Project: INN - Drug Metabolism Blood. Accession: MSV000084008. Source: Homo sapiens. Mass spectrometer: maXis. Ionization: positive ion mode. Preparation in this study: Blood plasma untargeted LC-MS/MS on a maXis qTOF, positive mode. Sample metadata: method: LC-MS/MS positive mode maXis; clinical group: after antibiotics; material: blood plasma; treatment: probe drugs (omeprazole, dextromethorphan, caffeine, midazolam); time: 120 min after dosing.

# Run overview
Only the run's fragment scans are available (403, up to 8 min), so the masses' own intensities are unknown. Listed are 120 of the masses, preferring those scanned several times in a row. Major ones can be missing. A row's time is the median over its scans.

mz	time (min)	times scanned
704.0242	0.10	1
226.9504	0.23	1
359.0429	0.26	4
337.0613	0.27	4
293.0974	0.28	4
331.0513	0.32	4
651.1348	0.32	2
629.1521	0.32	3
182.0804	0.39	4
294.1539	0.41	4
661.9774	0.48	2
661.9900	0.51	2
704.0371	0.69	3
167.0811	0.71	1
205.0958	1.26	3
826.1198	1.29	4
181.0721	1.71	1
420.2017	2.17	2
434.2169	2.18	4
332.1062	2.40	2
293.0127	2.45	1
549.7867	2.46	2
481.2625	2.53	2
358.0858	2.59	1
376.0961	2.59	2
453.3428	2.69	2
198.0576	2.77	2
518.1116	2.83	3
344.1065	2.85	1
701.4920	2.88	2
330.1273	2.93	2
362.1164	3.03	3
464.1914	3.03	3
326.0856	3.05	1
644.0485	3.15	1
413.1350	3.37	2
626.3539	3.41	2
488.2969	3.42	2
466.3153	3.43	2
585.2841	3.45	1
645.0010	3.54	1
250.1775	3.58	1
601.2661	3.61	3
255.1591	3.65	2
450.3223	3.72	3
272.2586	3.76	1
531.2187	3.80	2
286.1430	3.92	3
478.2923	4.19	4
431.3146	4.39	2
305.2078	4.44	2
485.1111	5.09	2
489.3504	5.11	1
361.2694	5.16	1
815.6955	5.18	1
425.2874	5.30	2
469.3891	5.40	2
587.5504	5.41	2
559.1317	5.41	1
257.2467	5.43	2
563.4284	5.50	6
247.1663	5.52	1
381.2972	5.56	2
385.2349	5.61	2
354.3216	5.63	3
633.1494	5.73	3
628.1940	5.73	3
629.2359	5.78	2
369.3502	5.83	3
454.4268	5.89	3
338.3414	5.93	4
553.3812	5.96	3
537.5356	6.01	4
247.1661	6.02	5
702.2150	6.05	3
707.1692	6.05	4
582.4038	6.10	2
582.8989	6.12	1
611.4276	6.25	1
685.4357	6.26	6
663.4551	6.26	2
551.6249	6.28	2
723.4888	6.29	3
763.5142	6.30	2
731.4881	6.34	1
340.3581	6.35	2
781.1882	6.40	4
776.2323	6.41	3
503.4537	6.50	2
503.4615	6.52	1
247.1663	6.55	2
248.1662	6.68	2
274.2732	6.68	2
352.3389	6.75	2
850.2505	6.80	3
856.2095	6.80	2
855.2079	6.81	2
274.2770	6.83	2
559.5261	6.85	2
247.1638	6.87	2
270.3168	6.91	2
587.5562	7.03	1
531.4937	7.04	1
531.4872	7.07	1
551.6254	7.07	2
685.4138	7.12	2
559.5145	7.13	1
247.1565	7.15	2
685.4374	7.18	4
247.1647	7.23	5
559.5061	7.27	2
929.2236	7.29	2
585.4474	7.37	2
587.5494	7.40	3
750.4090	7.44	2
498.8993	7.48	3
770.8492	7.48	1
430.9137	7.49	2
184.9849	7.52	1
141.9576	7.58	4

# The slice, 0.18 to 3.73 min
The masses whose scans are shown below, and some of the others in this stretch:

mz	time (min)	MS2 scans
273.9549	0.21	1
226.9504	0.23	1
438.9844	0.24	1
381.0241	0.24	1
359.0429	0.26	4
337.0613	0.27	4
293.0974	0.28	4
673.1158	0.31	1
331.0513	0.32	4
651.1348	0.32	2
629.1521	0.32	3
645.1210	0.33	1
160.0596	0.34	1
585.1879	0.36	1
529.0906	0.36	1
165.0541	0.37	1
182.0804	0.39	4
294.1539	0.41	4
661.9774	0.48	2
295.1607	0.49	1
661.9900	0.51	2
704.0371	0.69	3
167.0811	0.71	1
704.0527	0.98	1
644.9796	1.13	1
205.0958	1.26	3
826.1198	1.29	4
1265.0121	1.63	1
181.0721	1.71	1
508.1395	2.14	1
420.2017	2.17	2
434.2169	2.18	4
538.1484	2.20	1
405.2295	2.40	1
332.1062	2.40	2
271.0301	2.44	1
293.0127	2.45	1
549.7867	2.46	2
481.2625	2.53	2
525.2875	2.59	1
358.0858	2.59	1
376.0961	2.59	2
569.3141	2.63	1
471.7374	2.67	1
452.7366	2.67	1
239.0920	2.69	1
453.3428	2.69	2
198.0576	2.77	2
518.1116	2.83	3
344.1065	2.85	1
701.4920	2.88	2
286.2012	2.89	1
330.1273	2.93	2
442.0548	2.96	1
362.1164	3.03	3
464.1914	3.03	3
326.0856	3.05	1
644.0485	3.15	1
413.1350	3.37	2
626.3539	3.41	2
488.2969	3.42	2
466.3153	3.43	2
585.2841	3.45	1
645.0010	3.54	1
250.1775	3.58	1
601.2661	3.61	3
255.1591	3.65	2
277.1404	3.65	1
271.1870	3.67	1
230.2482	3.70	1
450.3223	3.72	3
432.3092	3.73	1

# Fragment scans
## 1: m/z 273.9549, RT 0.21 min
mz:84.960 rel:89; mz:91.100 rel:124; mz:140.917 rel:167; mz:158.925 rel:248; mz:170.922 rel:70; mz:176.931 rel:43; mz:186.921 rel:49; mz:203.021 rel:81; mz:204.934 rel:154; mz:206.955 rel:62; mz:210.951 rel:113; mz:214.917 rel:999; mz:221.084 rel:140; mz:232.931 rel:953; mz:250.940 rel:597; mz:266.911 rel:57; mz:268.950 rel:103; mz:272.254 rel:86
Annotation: Reads as inorganic or metal-containing ion.

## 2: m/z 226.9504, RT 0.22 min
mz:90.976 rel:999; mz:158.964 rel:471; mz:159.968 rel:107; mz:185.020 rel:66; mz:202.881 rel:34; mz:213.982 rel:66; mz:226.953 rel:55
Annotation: Reads as salt cluster ion.

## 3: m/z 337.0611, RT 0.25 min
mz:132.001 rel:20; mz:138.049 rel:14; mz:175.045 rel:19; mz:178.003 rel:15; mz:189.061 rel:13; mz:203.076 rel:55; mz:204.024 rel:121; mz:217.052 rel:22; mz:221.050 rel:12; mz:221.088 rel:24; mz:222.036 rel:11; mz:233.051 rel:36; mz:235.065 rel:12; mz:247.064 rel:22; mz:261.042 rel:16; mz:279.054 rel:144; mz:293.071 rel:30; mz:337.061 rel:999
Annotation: Formula candidates: C13H13N4O5S+ 0.22. Losses from the precursor: CO2 to 293.071.

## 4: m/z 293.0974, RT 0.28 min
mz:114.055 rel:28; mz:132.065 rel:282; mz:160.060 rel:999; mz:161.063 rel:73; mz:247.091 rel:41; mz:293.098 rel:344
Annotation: EDTA, C10H16N2O8, [M+H]+, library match (level 2). SMILES O=C(O)CN(CCN(CC(=O)O)CC(=O)O)CC(=O)O. Class: Organic acids and derivatives > Carboxylic acids and derivatives.
Fragment ions: 293.098 = precursor | 247.091 = C9H15N2O6+ (CH2O2 lost) | 160.060 = C6H10NO4+ (*CCN(CC(=O)O)CC(=O)O) | 132.065 = C5H10NO3+ | 114.055 = C5H8NO2+

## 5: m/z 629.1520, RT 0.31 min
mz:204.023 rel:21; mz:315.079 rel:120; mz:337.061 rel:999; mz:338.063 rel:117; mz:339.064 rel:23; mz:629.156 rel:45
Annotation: Formula candidates: C30H29O15+ 0.49.

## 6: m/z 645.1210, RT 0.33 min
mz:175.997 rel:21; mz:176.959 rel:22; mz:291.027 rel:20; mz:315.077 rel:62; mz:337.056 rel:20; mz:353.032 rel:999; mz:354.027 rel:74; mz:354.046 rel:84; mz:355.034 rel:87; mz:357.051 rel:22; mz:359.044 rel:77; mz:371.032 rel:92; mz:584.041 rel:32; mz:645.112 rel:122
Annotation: Formula candidates: C20H31N4O16P2+ 0.23.

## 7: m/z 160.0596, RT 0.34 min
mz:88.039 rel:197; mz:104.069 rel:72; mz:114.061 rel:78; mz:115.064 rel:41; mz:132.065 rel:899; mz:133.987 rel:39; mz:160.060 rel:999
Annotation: Tentative composition C6H10NO4+. A better scan would help confirm this.
Fragment ions: 160.060 = precursor | 132.065 = C5H10NO3+ (CO lost) | 104.069 = C4H10NO2+ (C2O2 lost) | 88.039 = C3H6NO2+ (C3H4O2 lost)
Possible structures (probability): 2-(2-oxomorpholin-4-yl)acetic acid, O=C(O)CN1CCOC(=O)C1 as [M+H]+, p=0.09 | N-(2-hydroxyethyl)iminodiacetic acid, O=C(O)CN(CCO)CC(=O)O as [M+H-H2O]+, p=0.06 | none of these, p=0.85

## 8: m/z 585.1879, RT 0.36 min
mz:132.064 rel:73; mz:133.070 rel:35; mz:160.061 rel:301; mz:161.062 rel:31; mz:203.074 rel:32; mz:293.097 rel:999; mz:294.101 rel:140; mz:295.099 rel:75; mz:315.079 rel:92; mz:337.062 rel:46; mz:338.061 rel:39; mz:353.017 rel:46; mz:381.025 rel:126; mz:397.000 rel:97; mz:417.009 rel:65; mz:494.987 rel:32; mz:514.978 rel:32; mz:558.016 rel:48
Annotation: Appears at about the same time as scan 4, and together they fit one molecule, C10H16N2O8, as [M+H]+ there and [2M+H]+ here. The ion is then C20H33N4O16+.
Fragment ions: 397.000 = C10H9N2O15+ | 381.025 = C7H13N2O16+ | 160.061 = C6H10NO4+ | 132.064 = C5H10NO3+

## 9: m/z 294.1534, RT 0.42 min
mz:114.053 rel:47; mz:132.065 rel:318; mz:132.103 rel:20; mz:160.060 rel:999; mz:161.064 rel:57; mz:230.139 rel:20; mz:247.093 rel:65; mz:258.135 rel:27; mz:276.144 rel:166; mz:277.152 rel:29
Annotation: Likely formula C12H23NO7 ([M+H]+, ion C12H24NO7+). Likely class: Carboxylic acids and derivatives.
Fragment ions: 276.144 = C12H22NO6+ (H2O lost) | 160.060 = C6H10NO4+ | 132.065 = C5H10NO3+ | 114.053 = C5H8NO2+

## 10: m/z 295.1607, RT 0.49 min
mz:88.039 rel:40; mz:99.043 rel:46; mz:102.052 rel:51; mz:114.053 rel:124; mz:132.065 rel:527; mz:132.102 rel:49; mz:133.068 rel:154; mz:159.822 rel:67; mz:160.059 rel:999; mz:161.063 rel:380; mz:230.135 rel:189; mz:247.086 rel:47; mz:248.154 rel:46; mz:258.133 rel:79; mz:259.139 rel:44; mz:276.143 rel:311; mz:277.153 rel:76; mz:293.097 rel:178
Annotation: Tentative composition C12H24NO7+. The selected precursor is its M+1 isotope peak.

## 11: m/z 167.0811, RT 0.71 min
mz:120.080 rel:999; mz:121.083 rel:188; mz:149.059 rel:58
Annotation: Likely formula C8H10N2O2 ([M+H]+, ion C8H11N2O2+).

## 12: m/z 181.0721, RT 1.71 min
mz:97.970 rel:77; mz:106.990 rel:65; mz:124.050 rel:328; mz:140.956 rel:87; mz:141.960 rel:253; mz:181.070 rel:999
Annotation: Tentative composition C7H9N4O2+.

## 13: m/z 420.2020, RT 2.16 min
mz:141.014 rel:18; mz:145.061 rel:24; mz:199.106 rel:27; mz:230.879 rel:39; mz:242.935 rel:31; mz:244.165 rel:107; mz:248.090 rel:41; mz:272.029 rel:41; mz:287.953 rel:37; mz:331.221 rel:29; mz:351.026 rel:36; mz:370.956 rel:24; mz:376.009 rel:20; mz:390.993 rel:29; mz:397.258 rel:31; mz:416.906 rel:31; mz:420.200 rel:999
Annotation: Tentative composition C22H30NO7+. A better scan would help confirm this.

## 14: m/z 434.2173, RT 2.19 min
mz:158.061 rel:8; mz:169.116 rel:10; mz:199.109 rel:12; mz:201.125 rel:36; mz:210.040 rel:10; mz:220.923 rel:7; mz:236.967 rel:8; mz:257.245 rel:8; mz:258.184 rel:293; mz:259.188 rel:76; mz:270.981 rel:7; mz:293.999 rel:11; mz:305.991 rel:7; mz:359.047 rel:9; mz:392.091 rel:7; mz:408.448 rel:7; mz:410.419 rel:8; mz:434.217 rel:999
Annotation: Tentative composition C23H32NO7+. A better scan would help confirm this.
Fragment ions: 434.217 = precursor | 258.184 = C17H24NO+ | 199.109 = C14H15O+
Possible structures for C23H31NO7 [M+H]+ (probability): dextrorphan O-glucuronide, CN1CCC23CCCCC2C1Cc1ccc(OC2OC(C(=O)O)C(O)C(O)C2O)cc13, p=0.24 | CN1CCC23CCC1CC2CCc1ccc(OC2OC(C(=O)O)C(O)C(O)C2O)cc13, p=0.03 | none of these, p=0.73

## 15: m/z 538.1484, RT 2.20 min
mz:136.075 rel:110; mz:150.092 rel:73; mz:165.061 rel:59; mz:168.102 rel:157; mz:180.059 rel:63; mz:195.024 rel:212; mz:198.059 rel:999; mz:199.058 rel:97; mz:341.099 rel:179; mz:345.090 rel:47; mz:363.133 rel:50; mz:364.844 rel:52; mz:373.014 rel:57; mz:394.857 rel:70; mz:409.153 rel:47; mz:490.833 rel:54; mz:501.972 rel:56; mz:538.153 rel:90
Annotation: Tentative composition C23H28N3O10S+.
Fragment ions: 538.153 = precursor | 409.153 = C20H25O9+ | 180.059 = C8H10N3S+ | 168.102 = C9H14NO2+ | 150.092 = C9H12NO+ | 136.075 = C8H10NO+

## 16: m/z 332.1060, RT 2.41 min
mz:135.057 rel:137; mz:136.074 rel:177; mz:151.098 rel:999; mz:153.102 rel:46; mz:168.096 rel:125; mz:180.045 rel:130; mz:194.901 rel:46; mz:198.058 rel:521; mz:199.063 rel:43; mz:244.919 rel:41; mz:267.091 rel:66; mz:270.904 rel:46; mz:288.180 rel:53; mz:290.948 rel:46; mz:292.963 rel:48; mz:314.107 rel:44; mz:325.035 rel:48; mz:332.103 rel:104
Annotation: Likely formula C16H17N3O3S ([M+H]+, ion C16H18N3O3S+). Likely class: Benzimidazoles.
Fragment ions: 332.103 = precursor | 198.058 = C9H12NO2S+ | 136.074 = C8H10NO+
Possible structures for C16H17N3O3S [M+H]+ (probability): COc1c(C)cnc(CS(=O)c2nc3ccc(O)cc3[nH]2)c1C, p=0.43 | COc1c(C)cnc(CS(=O)c2nc3c([nH]2)C=CCC3=O)c1C, p=0.12 | COc1c(C)cnc(CS(=O)c2nc3ccccc3n2O)c1C, p=0.04 | none of these, p=0.41

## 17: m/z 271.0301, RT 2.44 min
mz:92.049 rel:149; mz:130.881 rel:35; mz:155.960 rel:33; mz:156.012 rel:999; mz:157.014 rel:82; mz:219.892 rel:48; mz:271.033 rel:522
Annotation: [M+H]+ of C9H10N4O2S2: sulfamethizole, Cc1nnc(NS(=O)(=O)c2ccc(N)cc2)s1. Likely class: Benzene and substituted derivatives.
Fragment ions: 271.033 = precursor | 156.012 = C6H6NO2S+ (*S(=O)(=O)c1ccc(N)cc1) | 92.049 = C6H6N+ (*c1ccc(N)cc1)
Possible structures for C9H10N4O2S2 [M+H]+ (probability): sulfamethizole, Cc1nnc(NS(=O)(=O)c2ccc(N)cc2)s1, p=0.92 | none of these, p=0.08

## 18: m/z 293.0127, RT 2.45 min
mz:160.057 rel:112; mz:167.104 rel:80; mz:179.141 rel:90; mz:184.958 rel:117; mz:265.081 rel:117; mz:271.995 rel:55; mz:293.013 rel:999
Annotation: Appears at about the same time as scan 17, and the two masses fit one molecule, C9H10N4O2S2, as [M+H]+ there and [M+Na]+ here. The ion is then C9H10N4NaO2S2+.

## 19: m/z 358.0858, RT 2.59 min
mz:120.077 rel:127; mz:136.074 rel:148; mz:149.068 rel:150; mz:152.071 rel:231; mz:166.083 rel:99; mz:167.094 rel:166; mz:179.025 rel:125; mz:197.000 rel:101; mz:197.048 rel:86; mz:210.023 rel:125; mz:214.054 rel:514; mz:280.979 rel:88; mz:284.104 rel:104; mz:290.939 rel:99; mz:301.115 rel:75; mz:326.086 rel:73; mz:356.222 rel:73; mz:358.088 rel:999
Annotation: Tentative composition C17H16N3O4S+.
Fragment ions: 358.088 = precursor | 284.104 = C15H14N3O3+ (C2H2OS lost) | 214.054 = C9H12NO3S+ | 210.023 = C9H8NO3S+ | 197.000 = C7H5N2O3S+ | 152.071 = C8H10NO2+

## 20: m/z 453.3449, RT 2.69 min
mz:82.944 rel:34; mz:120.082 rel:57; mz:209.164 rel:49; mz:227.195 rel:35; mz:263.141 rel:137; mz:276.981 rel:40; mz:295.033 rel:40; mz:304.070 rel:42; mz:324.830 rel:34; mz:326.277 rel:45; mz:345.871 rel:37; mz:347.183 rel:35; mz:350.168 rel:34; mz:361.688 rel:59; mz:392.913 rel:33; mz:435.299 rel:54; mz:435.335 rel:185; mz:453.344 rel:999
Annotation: Ion formula C24H45N4O4+; adduct and structure open. A better scan would help confirm this.

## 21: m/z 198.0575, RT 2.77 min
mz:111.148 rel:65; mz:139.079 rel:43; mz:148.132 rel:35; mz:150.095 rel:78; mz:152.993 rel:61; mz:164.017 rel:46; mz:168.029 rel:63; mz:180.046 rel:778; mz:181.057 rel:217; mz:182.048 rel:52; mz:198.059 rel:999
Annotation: Likely formula C9H11NO2S ([M+H]+, ion C9H12NO2S+). A better scan would help confirm this.
Fragment ions: 198.059 = precursor | 180.046 = C9H10NOS+ (H2O lost) | 164.017 = C8H6NOS+

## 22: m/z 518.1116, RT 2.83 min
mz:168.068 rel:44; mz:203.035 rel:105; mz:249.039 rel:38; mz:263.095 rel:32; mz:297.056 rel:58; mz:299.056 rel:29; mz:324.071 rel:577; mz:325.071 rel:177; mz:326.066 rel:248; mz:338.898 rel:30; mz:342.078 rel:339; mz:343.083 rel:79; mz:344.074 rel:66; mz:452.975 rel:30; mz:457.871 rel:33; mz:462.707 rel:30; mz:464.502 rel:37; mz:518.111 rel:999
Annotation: [M+H]+ of C24H21ClFN3O7; a weak lead is 1-hydroxymidazolam beta-glucuronide, O=C(O)C1OC(OCc2ncc3n2-c2ccc(Cl)cc2C(c2ccccc2F)=NC3)C(O)C(O)C1O or something close to it. Likely class: Benzodiazepines.
Fragment ions: 518.111 = precursor | 324.071 = C18H12ClFN3+

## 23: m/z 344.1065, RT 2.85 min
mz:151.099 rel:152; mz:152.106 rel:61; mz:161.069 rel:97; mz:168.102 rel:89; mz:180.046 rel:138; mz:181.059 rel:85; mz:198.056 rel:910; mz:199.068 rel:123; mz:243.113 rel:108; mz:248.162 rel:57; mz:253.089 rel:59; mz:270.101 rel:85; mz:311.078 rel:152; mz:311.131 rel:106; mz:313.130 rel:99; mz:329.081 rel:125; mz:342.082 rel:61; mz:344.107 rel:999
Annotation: Formula candidates: C17H18N3O3S+ 0.51. Top candidate: [M+H]+ of C17H17N3O3S. Assuming C17H18N3O3S+: peaks explained: 243.113 C14H15N2O2+, 181.059 C8H9N2O3+, 168.102 C9H14NO2+, 161.069 C9H9N2O+.

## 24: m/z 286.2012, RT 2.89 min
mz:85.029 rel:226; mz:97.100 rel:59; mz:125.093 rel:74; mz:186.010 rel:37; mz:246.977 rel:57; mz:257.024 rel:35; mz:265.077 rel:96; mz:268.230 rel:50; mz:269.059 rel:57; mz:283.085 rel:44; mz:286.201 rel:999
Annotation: Tentative composition C15H28NO4+.

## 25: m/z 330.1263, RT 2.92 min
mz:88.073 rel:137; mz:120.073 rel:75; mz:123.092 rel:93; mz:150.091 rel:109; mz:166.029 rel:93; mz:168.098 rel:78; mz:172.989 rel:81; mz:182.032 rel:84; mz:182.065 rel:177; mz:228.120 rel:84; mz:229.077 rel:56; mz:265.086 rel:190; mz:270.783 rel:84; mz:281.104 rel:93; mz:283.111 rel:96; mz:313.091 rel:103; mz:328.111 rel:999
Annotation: Ion formula C17H20N3O2S+; adduct and structure open. A better scan would help confirm this.

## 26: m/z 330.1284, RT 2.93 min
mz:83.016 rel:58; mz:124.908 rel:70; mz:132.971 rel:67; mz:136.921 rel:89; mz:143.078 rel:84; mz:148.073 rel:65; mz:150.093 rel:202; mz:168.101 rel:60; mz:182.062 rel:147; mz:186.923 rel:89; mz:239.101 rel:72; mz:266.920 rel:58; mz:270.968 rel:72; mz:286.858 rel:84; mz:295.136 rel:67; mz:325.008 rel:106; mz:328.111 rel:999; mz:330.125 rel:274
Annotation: Tentative composition C17H20N3O2S+.

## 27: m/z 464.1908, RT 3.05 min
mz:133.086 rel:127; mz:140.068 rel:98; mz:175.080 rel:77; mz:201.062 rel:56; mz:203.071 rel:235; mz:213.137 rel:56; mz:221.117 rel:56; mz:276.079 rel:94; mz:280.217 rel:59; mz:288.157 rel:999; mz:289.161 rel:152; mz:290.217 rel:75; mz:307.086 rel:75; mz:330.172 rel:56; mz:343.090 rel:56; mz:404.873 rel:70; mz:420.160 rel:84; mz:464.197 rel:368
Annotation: Likely formula C23H29NO9 ([M+H]+, ion C23H30NO9+). A better scan would help confirm this.
Fragment ions: 420.160 = C21H26NO8+ (C2H4O lost) | 288.157 = C17H22NO3+ | 221.117 = C13H17O3+ | 203.071 = C12H11O3+ | 201.062 = C5H13O8+ | 133.086 = C6H13O3+
Possible structures for C23H29NO9 [M+H]+ (probability): COc1cc(C=CC=CC(=O)N2CCCCC2)ccc1OC1OC(C(=O)O)C(O)C(O)C1O (in silico), p=0.18 | none of these, p=0.82

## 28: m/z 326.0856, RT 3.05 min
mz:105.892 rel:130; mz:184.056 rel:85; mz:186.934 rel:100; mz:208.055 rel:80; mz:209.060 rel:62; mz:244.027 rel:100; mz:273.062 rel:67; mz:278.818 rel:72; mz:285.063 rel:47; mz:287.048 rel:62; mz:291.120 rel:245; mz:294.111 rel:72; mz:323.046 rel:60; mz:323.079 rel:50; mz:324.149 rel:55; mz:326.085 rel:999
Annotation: Tentatively Midazolam, Cc1ncc2n1-c1ccc(Cl)cc1C(c1ccccc1F)=NC2 (C18H13ClFN3, [M+H]+).

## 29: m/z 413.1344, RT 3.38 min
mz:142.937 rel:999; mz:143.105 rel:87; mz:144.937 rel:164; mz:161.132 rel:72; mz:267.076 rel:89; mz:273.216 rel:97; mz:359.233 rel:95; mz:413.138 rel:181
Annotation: Tentative composition C26H21O5+. May be an in-source fragment. Much of the strong signal is not assigned to this ion.

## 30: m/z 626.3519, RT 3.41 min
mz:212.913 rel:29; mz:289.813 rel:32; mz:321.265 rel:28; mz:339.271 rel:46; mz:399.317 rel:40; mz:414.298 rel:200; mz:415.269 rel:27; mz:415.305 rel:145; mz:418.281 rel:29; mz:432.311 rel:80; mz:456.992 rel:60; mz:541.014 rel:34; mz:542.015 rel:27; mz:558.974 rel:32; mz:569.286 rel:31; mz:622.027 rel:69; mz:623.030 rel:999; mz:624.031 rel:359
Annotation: Ion formula C32H52NO11+; adduct and structure open. Much of the strong signal is not assigned to this ion.

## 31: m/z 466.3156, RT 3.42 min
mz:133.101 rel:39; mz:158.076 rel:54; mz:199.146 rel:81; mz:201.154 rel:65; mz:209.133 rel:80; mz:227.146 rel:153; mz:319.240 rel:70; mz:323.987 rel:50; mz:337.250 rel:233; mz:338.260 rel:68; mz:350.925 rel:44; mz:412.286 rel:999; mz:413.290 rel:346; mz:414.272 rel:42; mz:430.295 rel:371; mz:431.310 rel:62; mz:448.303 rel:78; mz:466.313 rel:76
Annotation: Level 3: C26H43NO6 | [M+H]+ | glycocholic acid or isomer | CC(CCC(=O)NCC(=O)O)C1CCC2C3C(O)CC4CC(O)CCC4(C)C3CC(O)C12C. Class: Steroids and steroid derivatives.
Fragment ions: 466.313 = precursor | 448.303 = C26H42NO5+ (H2O lost) | 430.295 = C26H40NO4+ (2 H2O lost) | 412.286 = C26H38NO3+ (3 H2O lost) | 337.250 = C24H33O+ | 319.240 = C24H31+ | 227.146 = C16H19O+ | 209.133 = C16H17+ | 199.146 = C15H19+ | 133.101 = C10H13+

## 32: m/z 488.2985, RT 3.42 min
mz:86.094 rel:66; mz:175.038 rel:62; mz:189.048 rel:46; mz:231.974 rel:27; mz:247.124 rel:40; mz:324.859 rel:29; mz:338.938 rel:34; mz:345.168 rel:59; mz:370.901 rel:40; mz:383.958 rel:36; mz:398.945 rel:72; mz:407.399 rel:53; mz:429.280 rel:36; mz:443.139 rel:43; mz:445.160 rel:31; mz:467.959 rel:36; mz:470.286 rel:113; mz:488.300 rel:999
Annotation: Comes out with scan 31, and together they fit one molecule, C26H43NO6, as [M+H]+ there and [M+Na]+ here. That would make the ion C26H43NNaO6+.

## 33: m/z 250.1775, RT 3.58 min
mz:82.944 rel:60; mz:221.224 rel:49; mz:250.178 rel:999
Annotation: Tentative composition C15H24NO2+. A better scan would help confirm this.

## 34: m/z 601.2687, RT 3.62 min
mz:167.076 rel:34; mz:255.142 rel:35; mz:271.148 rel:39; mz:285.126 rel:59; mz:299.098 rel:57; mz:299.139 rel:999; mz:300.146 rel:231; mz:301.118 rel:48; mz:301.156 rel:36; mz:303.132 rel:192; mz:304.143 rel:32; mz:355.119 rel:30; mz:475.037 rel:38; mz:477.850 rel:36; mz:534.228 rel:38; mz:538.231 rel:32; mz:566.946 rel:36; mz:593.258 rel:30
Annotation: Likely formula C33H36N4O7 ([M+H]+, ion C33H37N4O7+). Likely class: Tetrapyrroles and derivatives.
Fragment ions: 301.118 = C16H17N2O4+ | 299.139 = C17H19N2O3+ | 299.098 = C11H15N4O6+

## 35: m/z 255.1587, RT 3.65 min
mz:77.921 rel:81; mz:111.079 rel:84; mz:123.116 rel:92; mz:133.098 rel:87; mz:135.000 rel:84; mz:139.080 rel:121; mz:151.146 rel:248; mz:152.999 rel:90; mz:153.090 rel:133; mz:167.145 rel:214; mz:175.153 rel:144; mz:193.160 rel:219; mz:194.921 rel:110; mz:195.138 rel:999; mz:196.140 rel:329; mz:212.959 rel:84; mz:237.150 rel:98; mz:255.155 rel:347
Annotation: Likely formula C14H22O4 ([M+H]+, ion C14H23O4+). A better scan would help confirm this.
Fragment ions: 237.150 = C14H21O3+ (H2O lost) | 195.138 = C12H19O2+ (C2H4O2 lost) | 193.160 = C13H21O+ (CH2O3 lost) | 153.090 = C9H13O2+ | 123.116 = C9H15+ | 111.079 = C7H11O+

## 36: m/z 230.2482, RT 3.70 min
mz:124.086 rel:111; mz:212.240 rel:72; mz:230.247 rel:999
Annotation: Tentative composition C14H32NO+. A better scan would help confirm this.

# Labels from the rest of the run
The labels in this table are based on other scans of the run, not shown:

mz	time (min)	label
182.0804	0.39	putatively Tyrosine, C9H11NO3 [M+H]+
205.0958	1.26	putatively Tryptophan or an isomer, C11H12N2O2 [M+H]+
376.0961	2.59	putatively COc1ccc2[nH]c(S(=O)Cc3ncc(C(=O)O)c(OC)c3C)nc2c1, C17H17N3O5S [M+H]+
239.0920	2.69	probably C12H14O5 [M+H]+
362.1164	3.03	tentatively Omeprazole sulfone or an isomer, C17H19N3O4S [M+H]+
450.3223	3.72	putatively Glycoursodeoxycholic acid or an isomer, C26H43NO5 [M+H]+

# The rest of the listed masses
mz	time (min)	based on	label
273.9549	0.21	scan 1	probably an inorganic or metal-containing ion
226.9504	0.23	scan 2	probably a salt cluster ion
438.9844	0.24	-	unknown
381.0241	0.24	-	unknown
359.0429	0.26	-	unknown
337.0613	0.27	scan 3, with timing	probably [M+2Na-H]+ of the molecule that gives 293.0974 (putatively EDTA), usually a lab contaminant
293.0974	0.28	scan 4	putatively EDTA, C10H16N2O8 [M+H]+, usually a lab contaminant
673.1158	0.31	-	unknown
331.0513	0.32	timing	probably [M+K]+ of the molecule that gives 293.0974 (putatively EDTA), usually a lab contaminant
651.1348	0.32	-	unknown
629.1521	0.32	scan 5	unknown
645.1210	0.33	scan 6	unknown
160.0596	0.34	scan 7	tentatively C6H10NO4+
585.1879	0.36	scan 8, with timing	probably [2M+H]+ of the molecule that gives 293.0974 (putatively EDTA), usually a lab contaminant
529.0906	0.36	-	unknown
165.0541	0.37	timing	probably [M+H-NH3]+ of the molecule that gives 182.0804 (putatively Tyrosine)
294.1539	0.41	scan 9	probably C12H23NO7 [M+H]+
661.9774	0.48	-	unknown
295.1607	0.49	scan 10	perhaps an isotope peak of C12H24NO7+
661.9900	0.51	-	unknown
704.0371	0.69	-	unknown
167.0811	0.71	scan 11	probably C8H10N2O2 [M+H]+
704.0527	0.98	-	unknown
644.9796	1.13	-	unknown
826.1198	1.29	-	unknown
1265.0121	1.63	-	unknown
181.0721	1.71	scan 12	tentatively C7H9N4O2+
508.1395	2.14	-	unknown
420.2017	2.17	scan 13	tentatively C22H30NO7+
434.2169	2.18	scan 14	tentatively C23H32NO7+
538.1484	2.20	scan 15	tentatively C23H28N3O10S+
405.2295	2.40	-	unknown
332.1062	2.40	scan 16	probably C16H17N3O3S [M+H]+
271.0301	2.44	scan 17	sulfamethizole, C9H10N4O2S2 [M+H]+, often an added standard
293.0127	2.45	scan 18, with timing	probably [M+Na]+ of the molecule that gives 271.0301 (sulfamethizole), often an added standard
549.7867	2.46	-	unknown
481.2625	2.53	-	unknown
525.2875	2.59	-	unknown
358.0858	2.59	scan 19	tentatively C17H16N3O4S+
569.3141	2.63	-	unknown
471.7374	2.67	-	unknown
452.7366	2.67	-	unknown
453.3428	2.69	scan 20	probably C24H45N4O4+
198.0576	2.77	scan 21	probably C9H11NO2S [M+H]+
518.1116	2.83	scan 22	tentatively 1-hydroxymidazolam beta-glucuronide or an isomer, C24H21ClFN3O7 [M+H]+
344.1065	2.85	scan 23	unknown
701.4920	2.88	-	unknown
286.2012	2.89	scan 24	tentatively C15H28NO4+
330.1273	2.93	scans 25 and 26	probably C17H20N3O2S+
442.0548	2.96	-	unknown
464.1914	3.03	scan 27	probably C23H29NO9 [M+H]+
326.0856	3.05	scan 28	tentatively Midazolam, C18H13ClFN3 [M+H]+
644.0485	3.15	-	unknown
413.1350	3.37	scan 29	tentatively C26H21O5+ (the spectrum may be mixed)
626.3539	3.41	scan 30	probably C32H52NO11+ (the spectrum may be mixed)
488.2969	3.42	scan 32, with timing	probably [M+Na]+ of the molecule that gives 466.3153 (tentatively glycocholic acid or an isomer)
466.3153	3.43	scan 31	tentatively glycocholic acid or an isomer, C26H43NO6 [M+H]+
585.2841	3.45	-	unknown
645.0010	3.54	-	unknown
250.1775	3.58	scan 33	tentatively C15H24NO2+
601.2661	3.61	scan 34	probably C33H36N4O7 [M+H]+
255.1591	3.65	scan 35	probably C14H22O4 [M+H]+
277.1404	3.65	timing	probably [M+Na]+ of the molecule that gives 255.1591 (C14H22O4)
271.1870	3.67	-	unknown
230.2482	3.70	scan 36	tentatively C14H32NO+
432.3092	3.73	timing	probably [M+H-H2O]+ of the molecule that gives 450.3223 (putatively Glycoursodeoxycholic acid or an isomer)

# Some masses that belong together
- At 0.28 min, 4 masses probably come from one molecule, putatively EDTA (C10H16N2O8), usually a lab contaminant: 293.0974 [M+H]+, 331.0513 [M+K]+, 337.0613 [M+2Na-H]+ and 585.1879 [2M+H]+.
- At 0.39 min, 2 masses probably come from one molecule, putatively Tyrosine (C9H11NO3): 182.0804 [M+H]+ and 165.0541 [M+H-NH3]+.
- At 2.44 min, 2 masses probably come from one molecule, sulfamethizole (C9H10N4O2S2), often an added standard: 271.0301 [M+H]+ and 293.0127 [M+Na]+.
- At 3.43 min, 2 masses probably come from one molecule, tentatively glycocholic acid or an isomer (C26H43NO6): 466.3153 [M+H]+ and 488.2969 [M+Na]+.
- At 3.65 min, 2 masses probably come from one molecule, C14H22O4: 255.1591 [M+H]+ and 277.1404 [M+Na]+.
- At 3.72 min, 2 masses probably come from one molecule, putatively Glycoursodeoxycholic acid or an isomer (C26H43NO5): 450.3223 [M+H]+ and 432.3092 [M+H-H2O]+.